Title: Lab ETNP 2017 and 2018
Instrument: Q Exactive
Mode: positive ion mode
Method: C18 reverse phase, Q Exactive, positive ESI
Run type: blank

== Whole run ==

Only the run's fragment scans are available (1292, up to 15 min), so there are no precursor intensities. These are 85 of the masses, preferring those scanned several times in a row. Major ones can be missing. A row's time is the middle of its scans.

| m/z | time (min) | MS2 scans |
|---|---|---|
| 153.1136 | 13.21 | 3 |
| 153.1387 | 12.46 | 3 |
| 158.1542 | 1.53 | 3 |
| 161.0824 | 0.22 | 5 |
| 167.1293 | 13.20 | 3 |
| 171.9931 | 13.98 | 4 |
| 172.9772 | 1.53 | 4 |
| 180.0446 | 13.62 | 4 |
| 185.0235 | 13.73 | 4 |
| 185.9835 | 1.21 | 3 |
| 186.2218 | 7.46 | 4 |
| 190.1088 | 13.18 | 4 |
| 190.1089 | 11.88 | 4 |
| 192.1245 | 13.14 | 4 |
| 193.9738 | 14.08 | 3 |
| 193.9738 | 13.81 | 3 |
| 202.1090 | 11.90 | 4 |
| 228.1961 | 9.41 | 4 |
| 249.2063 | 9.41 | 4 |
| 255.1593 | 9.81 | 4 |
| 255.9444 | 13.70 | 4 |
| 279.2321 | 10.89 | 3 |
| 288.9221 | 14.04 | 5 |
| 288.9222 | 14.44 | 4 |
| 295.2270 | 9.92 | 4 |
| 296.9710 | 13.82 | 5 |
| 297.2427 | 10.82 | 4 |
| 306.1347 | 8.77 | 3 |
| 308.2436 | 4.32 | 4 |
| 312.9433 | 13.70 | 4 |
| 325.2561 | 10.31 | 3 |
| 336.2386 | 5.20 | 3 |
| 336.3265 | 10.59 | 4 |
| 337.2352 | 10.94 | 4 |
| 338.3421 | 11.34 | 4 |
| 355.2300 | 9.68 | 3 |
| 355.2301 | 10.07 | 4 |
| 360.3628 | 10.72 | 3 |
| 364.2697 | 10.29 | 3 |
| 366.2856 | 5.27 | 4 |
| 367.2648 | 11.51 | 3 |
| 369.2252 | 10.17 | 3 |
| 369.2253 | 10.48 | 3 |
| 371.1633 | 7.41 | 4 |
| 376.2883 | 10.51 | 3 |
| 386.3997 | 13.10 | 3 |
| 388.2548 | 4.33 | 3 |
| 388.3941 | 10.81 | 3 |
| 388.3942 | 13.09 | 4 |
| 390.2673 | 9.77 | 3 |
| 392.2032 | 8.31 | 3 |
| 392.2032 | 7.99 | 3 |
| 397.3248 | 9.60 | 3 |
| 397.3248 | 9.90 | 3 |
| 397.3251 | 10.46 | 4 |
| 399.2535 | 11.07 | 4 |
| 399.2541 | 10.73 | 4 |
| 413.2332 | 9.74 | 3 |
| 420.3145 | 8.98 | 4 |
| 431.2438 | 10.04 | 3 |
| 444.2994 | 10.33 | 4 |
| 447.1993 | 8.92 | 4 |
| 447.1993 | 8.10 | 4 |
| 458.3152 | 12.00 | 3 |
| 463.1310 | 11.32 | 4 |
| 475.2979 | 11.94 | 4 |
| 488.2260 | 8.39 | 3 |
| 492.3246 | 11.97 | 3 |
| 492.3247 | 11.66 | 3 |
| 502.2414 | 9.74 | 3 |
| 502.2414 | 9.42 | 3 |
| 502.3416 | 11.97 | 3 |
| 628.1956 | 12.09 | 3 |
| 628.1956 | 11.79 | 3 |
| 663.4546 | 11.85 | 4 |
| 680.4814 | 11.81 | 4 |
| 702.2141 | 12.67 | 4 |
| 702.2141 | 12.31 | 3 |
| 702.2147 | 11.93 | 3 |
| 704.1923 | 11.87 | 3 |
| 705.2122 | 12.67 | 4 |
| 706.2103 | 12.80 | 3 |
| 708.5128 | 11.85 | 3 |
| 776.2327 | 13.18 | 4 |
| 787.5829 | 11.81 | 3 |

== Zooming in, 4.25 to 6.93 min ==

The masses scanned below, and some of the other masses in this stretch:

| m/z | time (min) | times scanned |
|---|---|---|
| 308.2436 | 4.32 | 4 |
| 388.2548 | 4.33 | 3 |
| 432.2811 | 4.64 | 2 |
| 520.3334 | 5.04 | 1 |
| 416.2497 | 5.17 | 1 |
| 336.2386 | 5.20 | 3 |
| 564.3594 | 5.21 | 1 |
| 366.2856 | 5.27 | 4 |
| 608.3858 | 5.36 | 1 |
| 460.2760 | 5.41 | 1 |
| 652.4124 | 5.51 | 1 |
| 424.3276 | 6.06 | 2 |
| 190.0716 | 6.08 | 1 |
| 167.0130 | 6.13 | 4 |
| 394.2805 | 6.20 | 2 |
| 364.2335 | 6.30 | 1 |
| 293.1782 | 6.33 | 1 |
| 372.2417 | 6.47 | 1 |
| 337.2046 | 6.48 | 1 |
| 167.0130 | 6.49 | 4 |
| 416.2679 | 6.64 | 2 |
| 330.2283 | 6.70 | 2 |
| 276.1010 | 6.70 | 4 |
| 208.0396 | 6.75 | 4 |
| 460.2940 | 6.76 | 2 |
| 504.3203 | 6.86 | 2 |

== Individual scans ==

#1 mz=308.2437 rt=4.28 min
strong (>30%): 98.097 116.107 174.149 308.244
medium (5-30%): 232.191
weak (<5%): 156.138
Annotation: Likely formula C15H33NO5 ([M+H]+, ion C15H34NO5+). Class: Organooxygen compounds.
Peaks:
  98.097: C6H12N+
  116.107: C6H14NO+
  156.138: C9H18NO+
  174.149: C9H20NO2+
  232.191: C12H26NO3+ (C3H8O2 lost)
  308.244: C15H34NO5+ precursor

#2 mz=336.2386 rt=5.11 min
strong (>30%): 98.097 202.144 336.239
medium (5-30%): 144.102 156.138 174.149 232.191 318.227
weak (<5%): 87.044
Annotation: Likely formula C16H33NO6 ([M+H]+, ion C16H34NO6+).
Peaks:
  87.044: C4H7O2+
  98.097: C6H12N+
  144.102: C7H14NO2+
  156.138: C9H18NO+
  174.149: C9H20NO2+
  202.144: C10H20NO3+
  232.191: C12H26NO3+
  318.227: C16H32NO5+ (H2O lost)
  336.239: C16H34NO6+ precursor

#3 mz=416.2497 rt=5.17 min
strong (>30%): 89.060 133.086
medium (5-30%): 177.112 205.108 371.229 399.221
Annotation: Likely formula C17H34O10 ([M+NH4]+, ion C17H38NO10+).
Peaks:
  89.060: C4H9O2+
  133.086: C6H13O3+
  177.112: C8H17O4+
  205.108: C9H17O5+
  371.229: C16H35O9+ (CH3NO lost)
  399.221: C17H35O10+ (NH3 lost)
Ranked candidates for C17H34O10 [M+NH4]+:
  O=COCCOCCOCCOCCOCCOCCOCCOCCO (in silico), p=0.20
  other, p=0.80

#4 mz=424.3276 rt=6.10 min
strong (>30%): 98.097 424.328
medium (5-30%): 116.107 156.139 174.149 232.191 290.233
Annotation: Ion formula probably C21H46NO7+. This ion alone may not settle the call.
Peaks:
  98.097: C6H12N+
  116.107: C6H14NO+
  156.139: C9H18NO+
  174.149: C9H20NO2+
  232.191: C12H26NO3+
  290.233: C15H32NO4+
  424.328: C21H46NO7+ precursor

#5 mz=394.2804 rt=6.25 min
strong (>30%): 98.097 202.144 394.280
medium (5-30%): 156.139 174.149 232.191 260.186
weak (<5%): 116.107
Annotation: Ion formula probably C19H40NO7+. This ion alone may not settle the call.
Peaks:
  98.097: C6H12N+
  116.107: C6H14NO+
  156.139: C9H18NO+
  174.149: C9H20NO2+
  202.144: C10H20NO3+
  232.191: C12H26NO3+
  260.186: C13H26NO4+
  394.280: C19H40NO7+ precursor

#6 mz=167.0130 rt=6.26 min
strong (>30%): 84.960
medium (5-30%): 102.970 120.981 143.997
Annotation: Likely inorganic or metal-containing ion.

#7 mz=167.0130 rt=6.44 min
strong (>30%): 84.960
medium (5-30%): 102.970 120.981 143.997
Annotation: Likely inorganic or metal-containing ion.

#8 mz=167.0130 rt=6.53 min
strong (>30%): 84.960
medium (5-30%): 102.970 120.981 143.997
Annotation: Likely inorganic or metal-containing ion.

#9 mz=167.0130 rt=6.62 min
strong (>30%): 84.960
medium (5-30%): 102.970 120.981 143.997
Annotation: Likely inorganic or metal-containing ion.

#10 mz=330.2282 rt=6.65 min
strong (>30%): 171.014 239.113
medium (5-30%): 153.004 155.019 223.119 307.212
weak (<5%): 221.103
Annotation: Composition C17H32NO5+; not identified further. This scan alone may not settle the call. Some main peaks are unassigned, so the spectrum may be mixed.

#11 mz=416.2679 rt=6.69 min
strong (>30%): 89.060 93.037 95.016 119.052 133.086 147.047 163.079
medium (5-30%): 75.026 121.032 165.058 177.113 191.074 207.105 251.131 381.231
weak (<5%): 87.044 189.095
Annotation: Precursor loses H2O + NH3 to 381.231. By mass alone: 133.086 C6H13O3+, 89.060 C4H9O2+. Commonly read as 133.086 (polyethylene glycol unit), 89.060 (polyethylene glycol unit), though other structures fit. No formula scored well. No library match.

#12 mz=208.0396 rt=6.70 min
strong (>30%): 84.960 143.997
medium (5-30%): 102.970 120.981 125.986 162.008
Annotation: Likely calcium adduct ion: CaC7H10N3O2+.

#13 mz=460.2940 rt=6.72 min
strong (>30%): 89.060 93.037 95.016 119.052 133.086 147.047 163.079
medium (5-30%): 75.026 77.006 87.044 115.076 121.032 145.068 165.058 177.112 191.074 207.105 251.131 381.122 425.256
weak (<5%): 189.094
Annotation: Precursor loses H2O + NH3 to 425.256. By mass alone: 133.086 C6H13O3+, 115.076 C6H11O2+, 89.060 C4H9O2+, 87.044 C4H7O2+. Commonly read as 133.086 (polyethylene glycol unit), 89.060 (polyethylene glycol unit), though other structures fit. No formula scored well. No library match.

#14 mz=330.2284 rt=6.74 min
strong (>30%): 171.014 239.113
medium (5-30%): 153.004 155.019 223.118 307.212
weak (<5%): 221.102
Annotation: Composition C17H32NO5+; not identified further. This scan alone may not settle the call. Some main peaks are unassigned, so the spectrum may be mixed.

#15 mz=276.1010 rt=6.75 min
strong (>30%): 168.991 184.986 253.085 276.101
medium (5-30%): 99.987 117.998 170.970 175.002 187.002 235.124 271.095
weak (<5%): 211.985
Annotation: Ion formula probably C16H15NNaO2+. This ion alone may not settle the call. Some main peaks are unassigned, so the spectrum may be mixed.

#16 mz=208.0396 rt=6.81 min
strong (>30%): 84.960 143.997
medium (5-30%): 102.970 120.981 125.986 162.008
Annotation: Likely calcium adduct ion: CaC7H10N3O2+.

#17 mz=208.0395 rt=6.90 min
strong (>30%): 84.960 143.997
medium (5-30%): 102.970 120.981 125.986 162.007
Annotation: Likely calcium adduct ion: CaC7H10N3O2+.

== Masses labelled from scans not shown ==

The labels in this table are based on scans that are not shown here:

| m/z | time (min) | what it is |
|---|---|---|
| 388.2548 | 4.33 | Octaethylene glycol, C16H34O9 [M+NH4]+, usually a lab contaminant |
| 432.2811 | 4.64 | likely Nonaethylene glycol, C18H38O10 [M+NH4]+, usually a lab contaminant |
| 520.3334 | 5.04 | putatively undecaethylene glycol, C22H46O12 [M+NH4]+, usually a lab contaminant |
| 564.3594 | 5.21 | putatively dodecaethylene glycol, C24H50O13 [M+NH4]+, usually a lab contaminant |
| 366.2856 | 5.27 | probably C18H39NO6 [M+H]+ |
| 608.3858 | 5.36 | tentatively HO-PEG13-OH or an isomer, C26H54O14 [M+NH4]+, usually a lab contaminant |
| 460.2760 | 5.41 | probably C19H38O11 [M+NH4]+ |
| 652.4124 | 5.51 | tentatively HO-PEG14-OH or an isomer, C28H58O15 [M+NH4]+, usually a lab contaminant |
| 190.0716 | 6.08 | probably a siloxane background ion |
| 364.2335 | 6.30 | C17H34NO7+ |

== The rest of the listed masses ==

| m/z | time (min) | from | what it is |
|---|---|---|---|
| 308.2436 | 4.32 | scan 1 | probably C15H33NO5 [M+H]+ |
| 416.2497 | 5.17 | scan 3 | probably C17H34O10 [M+NH4]+ |
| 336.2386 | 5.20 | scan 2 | probably C16H33NO6 [M+H]+ |
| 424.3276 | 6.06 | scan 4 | tentatively C21H46NO7+ |
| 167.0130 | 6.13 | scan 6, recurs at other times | probably an inorganic or metal-containing ion (perhaps background, or a peak's tail) |
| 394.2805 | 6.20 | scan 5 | tentatively C19H40NO7+ |
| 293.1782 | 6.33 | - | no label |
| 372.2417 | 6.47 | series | likely a PEG-type polymer or detergent, one of a series 44.026 Da apart in neutral mass |
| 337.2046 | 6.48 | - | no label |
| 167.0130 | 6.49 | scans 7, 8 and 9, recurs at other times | probably an inorganic or metal-containing ion (perhaps background, or a peak's tail) |
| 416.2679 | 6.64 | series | likely a PEG-type polymer or detergent, one of a series 44.026 Da apart in neutral mass |
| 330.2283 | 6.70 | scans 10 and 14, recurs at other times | probably C17H32NO5+ (the spectrum may be mixed) (perhaps background, or a peak's tail) |
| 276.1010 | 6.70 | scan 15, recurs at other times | tentatively C16H15NNaO2+ (the spectrum may be mixed) (perhaps background, or a peak's tail) |
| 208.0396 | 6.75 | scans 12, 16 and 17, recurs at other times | probably a calcium adduct ion (perhaps background, or a peak's tail) |
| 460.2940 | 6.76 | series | likely a PEG-type polymer or detergent, one of a series 44.026 Da apart in neutral mass |
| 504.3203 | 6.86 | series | likely a PEG-type polymer or detergent, one of a series 44.026 Da apart in neutral mass |